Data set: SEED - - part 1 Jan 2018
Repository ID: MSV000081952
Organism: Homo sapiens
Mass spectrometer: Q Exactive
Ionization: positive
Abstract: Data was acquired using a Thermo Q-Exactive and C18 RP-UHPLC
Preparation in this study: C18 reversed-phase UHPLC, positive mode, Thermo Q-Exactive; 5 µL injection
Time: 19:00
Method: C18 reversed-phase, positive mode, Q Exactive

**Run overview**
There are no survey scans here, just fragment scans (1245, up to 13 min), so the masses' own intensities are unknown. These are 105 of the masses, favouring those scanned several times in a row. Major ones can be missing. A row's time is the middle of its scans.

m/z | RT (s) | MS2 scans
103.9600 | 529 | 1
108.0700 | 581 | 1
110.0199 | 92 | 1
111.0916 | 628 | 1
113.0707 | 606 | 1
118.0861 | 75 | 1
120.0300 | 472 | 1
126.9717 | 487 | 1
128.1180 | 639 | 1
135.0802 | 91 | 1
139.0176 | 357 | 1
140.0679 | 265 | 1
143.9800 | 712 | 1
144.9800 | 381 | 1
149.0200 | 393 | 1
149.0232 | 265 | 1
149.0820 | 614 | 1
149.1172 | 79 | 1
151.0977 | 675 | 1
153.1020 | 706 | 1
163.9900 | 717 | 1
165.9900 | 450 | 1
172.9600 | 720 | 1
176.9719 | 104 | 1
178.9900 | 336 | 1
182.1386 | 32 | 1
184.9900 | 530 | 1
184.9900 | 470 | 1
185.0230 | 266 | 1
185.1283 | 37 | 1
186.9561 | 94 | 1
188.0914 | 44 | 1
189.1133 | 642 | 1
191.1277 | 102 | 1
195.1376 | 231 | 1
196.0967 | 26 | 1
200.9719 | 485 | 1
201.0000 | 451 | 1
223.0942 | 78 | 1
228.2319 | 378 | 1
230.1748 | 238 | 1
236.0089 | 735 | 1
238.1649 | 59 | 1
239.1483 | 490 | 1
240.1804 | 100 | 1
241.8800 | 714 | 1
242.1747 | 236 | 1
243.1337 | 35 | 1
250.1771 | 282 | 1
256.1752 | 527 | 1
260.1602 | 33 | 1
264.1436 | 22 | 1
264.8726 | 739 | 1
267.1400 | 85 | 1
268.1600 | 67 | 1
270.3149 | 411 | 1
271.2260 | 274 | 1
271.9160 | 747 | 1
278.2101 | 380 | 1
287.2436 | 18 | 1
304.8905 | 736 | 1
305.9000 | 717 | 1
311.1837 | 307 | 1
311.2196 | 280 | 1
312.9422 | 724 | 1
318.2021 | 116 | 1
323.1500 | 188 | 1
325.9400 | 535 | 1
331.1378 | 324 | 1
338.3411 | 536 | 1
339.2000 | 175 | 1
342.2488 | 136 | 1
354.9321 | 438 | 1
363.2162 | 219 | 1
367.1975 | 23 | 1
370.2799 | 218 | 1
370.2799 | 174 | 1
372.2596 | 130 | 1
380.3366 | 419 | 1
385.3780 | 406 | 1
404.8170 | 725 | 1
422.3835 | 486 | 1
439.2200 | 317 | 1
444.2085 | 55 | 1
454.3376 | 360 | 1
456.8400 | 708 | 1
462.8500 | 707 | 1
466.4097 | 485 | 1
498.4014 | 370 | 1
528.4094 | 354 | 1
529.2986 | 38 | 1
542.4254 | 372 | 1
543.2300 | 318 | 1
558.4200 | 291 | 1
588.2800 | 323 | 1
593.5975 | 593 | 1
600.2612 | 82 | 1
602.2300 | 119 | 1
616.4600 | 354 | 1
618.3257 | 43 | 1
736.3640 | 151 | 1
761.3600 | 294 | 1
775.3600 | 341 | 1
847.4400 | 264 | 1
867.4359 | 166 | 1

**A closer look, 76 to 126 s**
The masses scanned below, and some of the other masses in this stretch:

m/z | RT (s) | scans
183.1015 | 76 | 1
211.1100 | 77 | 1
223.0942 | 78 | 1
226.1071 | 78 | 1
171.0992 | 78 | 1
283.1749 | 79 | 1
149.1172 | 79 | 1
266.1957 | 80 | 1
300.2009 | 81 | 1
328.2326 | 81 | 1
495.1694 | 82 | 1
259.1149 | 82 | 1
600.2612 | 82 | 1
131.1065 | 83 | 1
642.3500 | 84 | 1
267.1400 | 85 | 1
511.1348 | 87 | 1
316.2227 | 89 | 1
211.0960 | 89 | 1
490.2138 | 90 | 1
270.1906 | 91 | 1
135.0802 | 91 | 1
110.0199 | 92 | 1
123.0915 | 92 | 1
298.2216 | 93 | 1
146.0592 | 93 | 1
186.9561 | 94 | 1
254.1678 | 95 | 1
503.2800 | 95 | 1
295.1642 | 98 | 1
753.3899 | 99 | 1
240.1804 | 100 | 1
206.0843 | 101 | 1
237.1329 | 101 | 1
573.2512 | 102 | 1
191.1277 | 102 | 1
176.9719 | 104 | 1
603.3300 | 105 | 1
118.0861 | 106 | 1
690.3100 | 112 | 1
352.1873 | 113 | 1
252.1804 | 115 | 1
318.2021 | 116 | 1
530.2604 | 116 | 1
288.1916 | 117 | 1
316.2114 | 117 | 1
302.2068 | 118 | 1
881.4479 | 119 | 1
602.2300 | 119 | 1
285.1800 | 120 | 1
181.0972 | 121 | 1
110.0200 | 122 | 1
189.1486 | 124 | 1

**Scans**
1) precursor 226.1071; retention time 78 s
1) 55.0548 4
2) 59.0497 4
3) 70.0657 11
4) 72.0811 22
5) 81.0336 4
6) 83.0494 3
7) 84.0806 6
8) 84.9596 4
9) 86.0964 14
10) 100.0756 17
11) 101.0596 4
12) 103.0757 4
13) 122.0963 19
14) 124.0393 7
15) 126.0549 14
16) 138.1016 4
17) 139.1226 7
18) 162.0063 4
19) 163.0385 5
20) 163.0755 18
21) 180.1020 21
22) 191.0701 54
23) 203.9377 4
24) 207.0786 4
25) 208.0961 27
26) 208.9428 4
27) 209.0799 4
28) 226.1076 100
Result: Ion C11H16NO4+, likely [M+H]+ of C11H15NO4; structure open. (p = 0.82).
Annotated peaks: 55.0548: C4H7+; 59.0497: C3H7O+; 70.0657: C4H8N+; 72.0811: C4H10N+; 81.0336: C5H5O+; 83.0494: C5H7O+; 84.0806: C5H10N+; 86.0964: C5H12N+; 100.0756: C5H10NO+; 101.0596: C5H9O2+; 103.0757: C5H11O2+; 122.0963: C8H12N+; 124.0393: C6H6NO2+; 126.0549: C6H8NO2+; 163.0385: C9H7O3+; 163.0755: C10H11O2+ (CH5NO2 lost); 180.1020: C10H14NO2+ (CH2O2 lost); 191.0701: C11H11O3+ (H2O + NH3 lost); 208.0961: C11H14NO3+ (H2O lost); 209.0799: C11H13O4+ (NH3 lost); 226.1076: C11H16NO4+ precursor

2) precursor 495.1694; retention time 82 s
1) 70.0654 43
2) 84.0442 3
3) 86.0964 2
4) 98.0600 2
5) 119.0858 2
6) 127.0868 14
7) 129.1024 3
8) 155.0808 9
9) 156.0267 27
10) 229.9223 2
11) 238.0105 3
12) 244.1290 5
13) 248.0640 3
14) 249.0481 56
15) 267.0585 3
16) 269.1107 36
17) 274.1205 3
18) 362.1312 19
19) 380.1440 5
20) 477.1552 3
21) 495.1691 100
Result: By mass alone: 129.1024 C6H13N2O+, 127.0868 C6H11N2O+, 84.0442 C4H6NO+, 70.0654 C4H8N+. Often a marker: 70.0654 (proline immonium); isomers are possible.

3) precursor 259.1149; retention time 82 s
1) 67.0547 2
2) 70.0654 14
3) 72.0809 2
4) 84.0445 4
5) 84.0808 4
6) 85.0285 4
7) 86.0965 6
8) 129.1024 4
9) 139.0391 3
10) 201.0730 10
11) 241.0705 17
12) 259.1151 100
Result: By mass alone: 129.1024 C6H13N2O+, 86.0965 C5H12N+, 84.0808 C5H10N+, 84.0445 C4H6NO+, 72.0809 C4H10N+, 70.0654 C4H8N+, 67.0547 C5H7+. Often a marker: 86.0965 (leucine or isoleucine immonium), 84.0808 (lysine or pipecolate immonium), 84.0445 (glutamate or glutamine fragment); isomers are possible.

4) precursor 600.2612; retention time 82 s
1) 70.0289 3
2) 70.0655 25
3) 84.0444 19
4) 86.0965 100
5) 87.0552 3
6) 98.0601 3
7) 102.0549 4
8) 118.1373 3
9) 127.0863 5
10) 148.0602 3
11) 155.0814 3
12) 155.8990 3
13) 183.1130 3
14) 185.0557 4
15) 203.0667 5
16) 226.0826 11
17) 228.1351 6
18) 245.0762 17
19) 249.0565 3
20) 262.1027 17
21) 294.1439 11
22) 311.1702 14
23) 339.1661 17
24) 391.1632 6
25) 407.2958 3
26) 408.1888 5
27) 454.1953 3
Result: Ion C24H38N7O11+, likely [M+H]+ of C24H37N7O11; structure open. (p = 0.94).
Annotated peaks: 70.0655: C4H8N+; 84.0444: C4H6NO+; 86.0965: C5H12N+; 127.0863: C6H11N2O+; 228.1351: C10H18N3O3+; 245.0762: C9H13N2O6+; 262.1027: C9H16N3O6+; 294.1439: C14H20N3O4+

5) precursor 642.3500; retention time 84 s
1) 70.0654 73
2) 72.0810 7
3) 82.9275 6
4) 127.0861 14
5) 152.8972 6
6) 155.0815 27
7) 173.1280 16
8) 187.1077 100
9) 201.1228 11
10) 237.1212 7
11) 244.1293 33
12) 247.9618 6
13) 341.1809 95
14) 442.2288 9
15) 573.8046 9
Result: By mass alone: 155.0815 C7H11N2O2+, 72.0810 C4H10N+, 70.0654 C4H8N+. Often a marker: 70.0654 (proline immonium); isomers are possible.

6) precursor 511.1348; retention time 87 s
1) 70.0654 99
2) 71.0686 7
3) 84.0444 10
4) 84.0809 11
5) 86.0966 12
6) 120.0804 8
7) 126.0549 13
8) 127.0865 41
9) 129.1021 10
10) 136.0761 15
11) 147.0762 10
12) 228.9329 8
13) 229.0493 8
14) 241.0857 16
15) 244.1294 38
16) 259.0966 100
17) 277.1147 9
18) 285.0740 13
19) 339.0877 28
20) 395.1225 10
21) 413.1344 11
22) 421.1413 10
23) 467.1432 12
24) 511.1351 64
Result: By mass alone: 147.0762 C5H11N2O3+, 136.0761 C8H10NO+, 129.1021 C6H13N2O+, 127.0865 C6H11N2O+, 126.0549 C6H8NO2+, 120.0804 C8H10N+, 86.0966 C5H12N+, 84.0809 C5H10N+, 84.0444 C4H6NO+, 70.0654 C4H8N+. Often a marker: 136.0761 (tyrosine immonium), 70.0654 (proline immonium); isomers are possible. Candidate ion formulas, none certain: C25H23N2O10+, score 0.11.

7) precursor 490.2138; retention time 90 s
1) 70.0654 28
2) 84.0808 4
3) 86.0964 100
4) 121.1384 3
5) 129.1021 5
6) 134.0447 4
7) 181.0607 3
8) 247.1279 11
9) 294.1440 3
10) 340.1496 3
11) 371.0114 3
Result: By mass alone: 86.0964 C5H12N+, 70.0654 C4H8N+. Often a marker: 86.0964 (leucine or isoleucine immonium), 70.0654 (proline immonium); isomers are possible.

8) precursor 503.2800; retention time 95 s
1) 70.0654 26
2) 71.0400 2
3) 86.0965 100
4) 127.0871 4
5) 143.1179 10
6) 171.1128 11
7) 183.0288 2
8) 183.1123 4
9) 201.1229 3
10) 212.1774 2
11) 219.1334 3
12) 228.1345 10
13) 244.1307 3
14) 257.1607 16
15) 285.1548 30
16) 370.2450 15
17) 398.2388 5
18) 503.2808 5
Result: Ion C21H39N6O8+, likely [M+H]+ of C21H38N6O8; structure open. (p = 0.96). Class: Polypeptides.
Annotated peaks: 70.0654: C4H8N+; 86.0965: C5H12N+; 127.0871: C6H11N2O+; 143.1179: C7H15N2O+; 171.1128: C8H15N2O2+; 183.1123: C9H15N2O2+; 228.1345: C10H18N3O3+; 257.1607: C11H21N4O3+; 398.2388: C18H32N5O5+; 503.2808: C21H39N6O8+ precursor

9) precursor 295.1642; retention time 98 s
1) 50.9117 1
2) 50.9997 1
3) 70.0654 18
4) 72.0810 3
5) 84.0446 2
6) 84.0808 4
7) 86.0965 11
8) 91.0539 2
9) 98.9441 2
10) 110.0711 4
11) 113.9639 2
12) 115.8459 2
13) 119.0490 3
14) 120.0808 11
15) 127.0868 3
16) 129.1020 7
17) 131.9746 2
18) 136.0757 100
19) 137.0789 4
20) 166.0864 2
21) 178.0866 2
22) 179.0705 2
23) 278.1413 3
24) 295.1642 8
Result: Tentative: H-Tyr-Leu-OH (C15H22N2O4, [M+H]+), CC(C)CC(NC(=O)C(N)Cc1ccc(O)cc1)C(=O)O, or a close isomer. Compound class: Organic acids and derivatives / Carboxylic acids and derivatives.
Annotated peaks: 70.0654: C4H8N+; 72.0810: C4H10N+; 84.0446: C4H6NO+; 84.0808: C5H10N+; 86.0965: C5H12N+; 91.0539: C7H7+; 119.0490: C8H7O+; 120.0808: C8H10N+; 129.1020: C6H13N2O+; 136.0757: C8H10NO+; 166.0864: C9H12NO2+; 295.1642: C15H23N2O4+ precursor

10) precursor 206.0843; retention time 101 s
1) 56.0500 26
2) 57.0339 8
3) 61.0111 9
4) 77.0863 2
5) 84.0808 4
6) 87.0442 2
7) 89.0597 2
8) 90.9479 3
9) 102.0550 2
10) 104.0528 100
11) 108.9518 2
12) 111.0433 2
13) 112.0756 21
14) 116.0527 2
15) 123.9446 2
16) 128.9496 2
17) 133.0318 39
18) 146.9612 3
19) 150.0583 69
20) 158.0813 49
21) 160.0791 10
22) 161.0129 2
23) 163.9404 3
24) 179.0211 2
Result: Level 2: C8H15NO3S | [M+H]+ | CCC(=O)NC(CCSC)C(=O)O.
Annotated peaks: 56.0500: C3H6N+; 57.0339: C3H5O+; 61.0111: C2H5S+; 102.0550: C4H8NO2+; 104.0528: C4H10NS+; 112.0756: C6H10NO+ (C2H6O2S lost); 133.0318: C5H9O2S+ (*C(CCSC)C(=O)O); 150.0583: C5H12NO2S+ (*NC(CCSC)C(=O)O); 158.0813: C7H12NO3+ (CH4S lost); 160.0791: C7H14NOS+ (CH2O2 lost)

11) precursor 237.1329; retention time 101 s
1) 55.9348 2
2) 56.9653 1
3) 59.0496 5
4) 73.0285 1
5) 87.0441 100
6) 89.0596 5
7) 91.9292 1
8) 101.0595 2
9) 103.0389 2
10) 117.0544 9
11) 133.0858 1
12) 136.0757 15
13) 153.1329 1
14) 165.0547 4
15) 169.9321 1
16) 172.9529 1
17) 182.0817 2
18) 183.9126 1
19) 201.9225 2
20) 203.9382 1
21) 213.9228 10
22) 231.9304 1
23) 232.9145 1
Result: Ion C10H21O6+, likely [M+H]+ of C10H20O6; structure open. (p = 0.97).
Annotated peaks: 59.0496: C3H7O+; 87.0441: C4H7O2+; 89.0596: C4H9O2+; 117.0544: C5H9O3+
Possible structures for C10H20O6 [M+H]+ (probability): 20% 2-[2-[2-(2-hydroxyethoxy)ethoxy]ethoxy]ethyl acetate, CC(=O)OCCOCCOCCOCCO (in silico); 80% something else

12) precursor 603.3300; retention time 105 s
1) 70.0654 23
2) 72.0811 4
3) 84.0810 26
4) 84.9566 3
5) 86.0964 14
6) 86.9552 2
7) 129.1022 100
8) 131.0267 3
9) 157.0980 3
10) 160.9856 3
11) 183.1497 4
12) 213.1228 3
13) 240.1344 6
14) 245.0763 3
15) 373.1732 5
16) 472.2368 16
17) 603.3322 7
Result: By mass alone: 129.1022 C6H13N2O+, 86.0964 C5H12N+, 84.0810 C5H10N+, 70.0654 C4H8N+. Often a marker: 84.0810 (lysine or pipecolate immonium), 70.0654 (proline immonium); isomers are possible.

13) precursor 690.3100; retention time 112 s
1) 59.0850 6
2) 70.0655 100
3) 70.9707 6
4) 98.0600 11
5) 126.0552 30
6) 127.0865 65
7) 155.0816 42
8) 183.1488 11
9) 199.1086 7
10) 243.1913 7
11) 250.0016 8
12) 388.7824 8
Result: By mass alone: 155.0816 C7H11N2O2+, 127.0865 C6H11N2O+, 126.0552 C6H8NO2+, 98.0600 C5H8NO+, 70.0655 C4H8N+, 59.0850 C4H11+. Often a marker: 70.0655 (proline immonium); isomers are possible.

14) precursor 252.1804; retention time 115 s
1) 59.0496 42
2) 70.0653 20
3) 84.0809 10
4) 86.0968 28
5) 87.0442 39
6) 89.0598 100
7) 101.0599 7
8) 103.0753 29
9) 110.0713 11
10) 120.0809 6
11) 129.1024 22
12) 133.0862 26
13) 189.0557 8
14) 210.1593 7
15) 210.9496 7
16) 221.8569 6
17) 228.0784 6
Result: The ion is C11H26NO5+. (p = 0.94).
Annotated peaks: 59.0496: C3H7O+; 87.0442: C4H7O2+; 89.0598: C4H9O2+; 101.0599: C5H9O2+; 103.0753: C5H11O2+; 133.0862: C6H13O3+

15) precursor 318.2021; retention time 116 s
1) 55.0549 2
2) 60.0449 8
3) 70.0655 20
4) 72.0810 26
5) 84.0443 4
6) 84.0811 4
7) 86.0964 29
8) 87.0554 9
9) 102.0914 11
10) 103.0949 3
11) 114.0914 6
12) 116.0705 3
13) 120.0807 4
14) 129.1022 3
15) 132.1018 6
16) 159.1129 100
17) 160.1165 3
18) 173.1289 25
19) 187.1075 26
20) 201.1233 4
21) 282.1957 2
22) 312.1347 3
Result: Ion C14H28N3O5+, likely [M+H]+ of C14H27N3O5; structure open. (p = 0.98). Class: Carboxylic acids and derivatives.
Annotated peaks: 60.0449: C2H6NO+; 70.0655: C4H8N+; 72.0810: C4H10N+; 86.0964: C5H12N+; 87.0554: C3H7N2O+; 102.0914: C5H12NO+; 114.0914: C6H12NO+; 132.1018: C6H14NO2+; 159.1129: C7H15N2O2+; 173.1289: C8H17N2O2+; 187.1075: C8H15N2O3+
Possible structures for C14H27N3O5 [M+H]+ (probability): 20% Ser-Val-Ile, CCC(C)C(NC(=O)C(NC(=O)C(N)CO)C(C)C)C(=O)O; 15% Ser-Val-Leu, CC(C)CC(NC(=O)C(NC(=O)C(N)CO)C(C)C)C(=O)O; 7% Ser-Leu-Val, CC(C)CC(NC(=O)C(N)CO)C(=O)NC(C(=O)O)C(C)C; 58% something else

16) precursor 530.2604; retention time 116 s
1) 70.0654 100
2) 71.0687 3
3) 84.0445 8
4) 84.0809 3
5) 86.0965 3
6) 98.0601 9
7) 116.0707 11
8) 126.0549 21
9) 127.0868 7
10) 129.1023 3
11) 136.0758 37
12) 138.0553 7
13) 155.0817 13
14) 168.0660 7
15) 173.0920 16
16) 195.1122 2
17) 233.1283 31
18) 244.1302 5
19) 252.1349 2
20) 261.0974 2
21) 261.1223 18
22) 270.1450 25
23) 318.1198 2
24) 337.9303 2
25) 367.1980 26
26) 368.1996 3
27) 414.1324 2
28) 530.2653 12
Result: Ion C26H36N5O7+, likely [M+H]+ of C26H35N5O7; structure open. (p = 0.98). Class: Polypeptides.
Annotated peaks: 70.0654: C4H8N+; 84.0445: C4H6NO+; 98.0601: C5H8NO+; 116.0707: C5H10NO2+; 126.0549: C6H8NO2+; 127.0868: C6H11N2O+; 136.0758: C8H10NO+; 138.0553: C7H8NO2+; 155.0817: C7H11N2O2+; 168.0660: C8H10NO3+; 173.0920: C7H13N2O3+; 233.1283: C13H17N2O2+; 270.1450: C12H20N3O4+; 367.1980: C17H27N4O5+; 530.2653: C26H36N5O7+ precursor
Possible structures for C26H35N5O7 [M+H]+ (probability): 19% NC(Cc1ccc(O)cc1)C(=O)N1CCCC1C(=O)N1CCCC1C(=O)NCC(=O)N1CCCC1C(=O)O (in silico); 81% something else

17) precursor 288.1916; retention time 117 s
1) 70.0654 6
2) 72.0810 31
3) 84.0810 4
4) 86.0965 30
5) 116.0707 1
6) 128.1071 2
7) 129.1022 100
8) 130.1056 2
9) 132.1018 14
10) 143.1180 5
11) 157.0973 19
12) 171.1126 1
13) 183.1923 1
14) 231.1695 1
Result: Ion C13H26N3O4+, likely [M+H]+ of C13H25N3O4; structure open. (p = 1.00). Class: Carboxylic acids and derivatives.
Annotated peaks: 70.0654: C4H8N+; 72.0810: C4H10N+; 84.0810: C5H10N+; 86.0965: C5H12N+; 129.1022: C6H13N2O+; 132.1018: C6H14NO2+; 143.1180: C7H15N2O+; 157.0973: C7H13N2O2+
Possible structures for C13H25N3O4 [M+H]+ (probability): 32% Gly-Val-Leu, CC(C)CC(NC(=O)C(NC(=O)CN)C(C)C)C(=O)O; 7% Gly-Val-Ile, CCC(C)C(NC(=O)C(NC(=O)CN)C(C)C)C(=O)O; 61% something else

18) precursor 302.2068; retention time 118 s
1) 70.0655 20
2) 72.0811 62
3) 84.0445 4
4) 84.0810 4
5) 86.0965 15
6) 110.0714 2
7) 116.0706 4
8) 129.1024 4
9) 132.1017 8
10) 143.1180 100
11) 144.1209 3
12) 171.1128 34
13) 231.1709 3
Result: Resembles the [M+H]+ spectrum of H-Leu-Ile-OH (CCC(C)C(NC(=O)C(N)CC(C)C)C(=O)O, m/z 245.1860); the precursor differs by +C2H3NO. So [M+H]+ of C14H27N3O4. Treat the relationship as a lead only.
Annotated peaks: 70.0655: C4H8N+; 72.0811: C4H10N+; 84.0810: C5H10N+; 86.0965: C5H12N+; 116.0706: C5H10NO2+; 129.1024: C6H13N2O+; 132.1017: C6H14NO2+; 143.1180: C7H15N2O+

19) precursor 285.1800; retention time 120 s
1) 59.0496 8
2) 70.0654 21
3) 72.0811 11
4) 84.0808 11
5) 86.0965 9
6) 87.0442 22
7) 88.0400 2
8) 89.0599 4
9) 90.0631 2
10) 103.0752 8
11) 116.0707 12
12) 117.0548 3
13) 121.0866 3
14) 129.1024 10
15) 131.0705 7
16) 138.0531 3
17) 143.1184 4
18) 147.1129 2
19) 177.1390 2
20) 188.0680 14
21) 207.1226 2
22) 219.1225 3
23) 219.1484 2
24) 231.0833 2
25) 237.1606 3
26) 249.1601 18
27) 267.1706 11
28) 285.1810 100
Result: Best ion formula, uncertain: C14H25N2O4+. (p = 0.66).
Annotated peaks: 59.0496: C3H7O+; 70.0654: C4H8N+; 72.0811: C4H10N+; 84.0808: C5H10N+; 86.0965: C5H12N+; 87.0442: C4H7O2+; 88.0400: C3H6NO2+; 103.0752: C5H11O2+; 116.0707: C5H10NO2+; 117.0548: C5H9O3+; 121.0866: C5H13O3+; 129.1024: C6H13N2O+; 131.0705: C6H11O3+; 143.1184: C7H15N2O+; 147.1129: C6H15N2O2+; 177.1390: C11H17N2+; 219.1484: C13H19N2O+; 237.1606: C13H21N2O2+ (CH4O2 lost); 249.1601: C14H21N2O2+ (2 H2O lost); 267.1706: C14H23N2O3+ (H2O lost); 285.1810: C14H25N2O4+ precursor

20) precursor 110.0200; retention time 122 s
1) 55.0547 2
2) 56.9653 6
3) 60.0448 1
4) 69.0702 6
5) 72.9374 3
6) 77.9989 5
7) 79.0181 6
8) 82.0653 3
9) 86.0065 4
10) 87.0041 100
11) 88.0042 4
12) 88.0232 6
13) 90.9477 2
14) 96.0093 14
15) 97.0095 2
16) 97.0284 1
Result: Unassigned.

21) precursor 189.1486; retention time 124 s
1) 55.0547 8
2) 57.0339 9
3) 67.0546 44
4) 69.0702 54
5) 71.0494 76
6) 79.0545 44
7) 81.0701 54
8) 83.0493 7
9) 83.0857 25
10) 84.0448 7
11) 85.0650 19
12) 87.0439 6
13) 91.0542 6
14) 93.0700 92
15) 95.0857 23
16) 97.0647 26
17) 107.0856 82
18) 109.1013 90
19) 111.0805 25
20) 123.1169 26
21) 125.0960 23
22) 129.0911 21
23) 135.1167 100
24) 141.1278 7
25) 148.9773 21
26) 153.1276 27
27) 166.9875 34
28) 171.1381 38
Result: Ion C10H21O3+, likely [M+H]+ of C10H20O3; structure open. (p = 0.93).
Annotated peaks: 55.0547: C4H7+; 57.0339: C3H5O+; 67.0546: C5H7+; 69.0702: C5H9+; 71.0494: C4H7O+; 79.0545: C6H7+; 81.0701: C6H9+; 83.0493: C5H7O+; 83.0857: C6H11+; 85.0650: C5H9O+; 87.0439: C4H7O2+; 91.0542: C7H7+; 93.0700: C7H9+; 95.0857: C7H11+; 97.0647: C6H9O+; 107.0856: C8H11+; 109.1013: C8H13+; 111.0805: C7H11O+; 123.1169: C9H15+; 125.0960: C8H13O+; 129.0911: C7H13O2+ (C3H8O lost); 135.1167: C10H15+ (3 H2O lost); 141.1278: C9H17O+ (CH4O2 lost); 153.1276: C10H17O+ (2 H2O lost); 171.1381: C10H19O2+ (H2O lost)
Possible structures for C10H20O3 [M+H]+ (probability): 6% 10-Hydroxydecanoic acid, O=C(O)CCCCCCCCCO; 4% 2,6-Dimethyl-7-octene-2,3,6-triol, C=CC(C)(O)CCC(O)C(C)(C)O; 90% something else

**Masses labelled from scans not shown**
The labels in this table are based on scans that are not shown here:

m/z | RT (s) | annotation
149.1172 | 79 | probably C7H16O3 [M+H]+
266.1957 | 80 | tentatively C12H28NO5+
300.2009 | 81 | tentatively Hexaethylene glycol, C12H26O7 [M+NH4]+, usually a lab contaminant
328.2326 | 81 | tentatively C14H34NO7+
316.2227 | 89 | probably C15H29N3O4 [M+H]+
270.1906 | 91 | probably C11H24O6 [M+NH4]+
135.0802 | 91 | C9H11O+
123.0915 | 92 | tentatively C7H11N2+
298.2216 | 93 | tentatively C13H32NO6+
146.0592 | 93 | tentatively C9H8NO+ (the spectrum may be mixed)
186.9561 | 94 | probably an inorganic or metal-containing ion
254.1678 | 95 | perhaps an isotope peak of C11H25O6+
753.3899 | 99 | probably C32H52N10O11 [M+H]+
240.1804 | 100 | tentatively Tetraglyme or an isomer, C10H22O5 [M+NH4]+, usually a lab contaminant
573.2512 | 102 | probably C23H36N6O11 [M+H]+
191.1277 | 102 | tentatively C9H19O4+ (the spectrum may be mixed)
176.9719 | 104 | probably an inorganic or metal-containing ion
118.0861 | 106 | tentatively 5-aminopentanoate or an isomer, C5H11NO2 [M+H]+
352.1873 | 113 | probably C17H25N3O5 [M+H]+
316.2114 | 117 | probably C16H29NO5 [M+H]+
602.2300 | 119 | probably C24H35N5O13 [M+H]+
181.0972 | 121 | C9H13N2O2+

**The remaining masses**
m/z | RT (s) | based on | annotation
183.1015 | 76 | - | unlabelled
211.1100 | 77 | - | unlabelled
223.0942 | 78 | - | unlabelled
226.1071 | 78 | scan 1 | probably C11H15NO4 [M+H]+
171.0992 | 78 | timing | probably [M+Na]+ of the molecule that gives 149.1172 (C7H16O3)
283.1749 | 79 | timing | probably [M+H]+ of the molecule that gives 300.2009 (tentatively Hexaethylene glycol), usually a lab contaminant
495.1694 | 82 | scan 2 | unlabelled
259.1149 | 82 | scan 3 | unlabelled
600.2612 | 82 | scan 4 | probably C24H37N7O11 [M+H]+
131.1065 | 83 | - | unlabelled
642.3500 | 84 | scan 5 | unlabelled
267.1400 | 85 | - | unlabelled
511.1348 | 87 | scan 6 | unlabelled
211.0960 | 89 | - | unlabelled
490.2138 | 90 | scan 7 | unlabelled
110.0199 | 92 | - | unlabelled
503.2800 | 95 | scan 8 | probably C21H38N6O8 [M+H]+
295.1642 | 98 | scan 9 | tentatively H-Tyr-Leu-OH or an isomer, C15H22N2O4 [M+H]+
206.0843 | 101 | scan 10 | putatively CCC(=O)NC(CCSC)C(=O)O, C8H15NO3S [M+H]+
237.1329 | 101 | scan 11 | probably C10H20O6 [M+H]+
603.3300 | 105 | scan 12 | unlabelled
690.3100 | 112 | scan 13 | unlabelled
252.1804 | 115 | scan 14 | C11H26NO5+
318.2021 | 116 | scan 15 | probably C14H27N3O5 [M+H]+
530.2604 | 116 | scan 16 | probably C26H35N5O7 [M+H]+
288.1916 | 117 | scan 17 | probably C13H25N3O4 [M+H]+
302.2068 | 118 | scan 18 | probably C14H27N3O4 [M+H]+
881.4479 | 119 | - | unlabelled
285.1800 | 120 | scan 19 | tentatively C14H25N2O4+
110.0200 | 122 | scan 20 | unlabelled
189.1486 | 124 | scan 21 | probably C10H20O3 [M+H]+

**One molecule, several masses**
- At 79 s, 2 masses probably come from one molecule, C7H16O3: 149.1172 [M+H]+ and 171.0992 [M+Na]+.
- At 81 s, 2 masses probably come from one molecule, tentatively Hexaethylene glycol (C12H26O7), usually a lab contaminant: 300.2009 [M+NH4]+ and 283.1749 [M+H]+.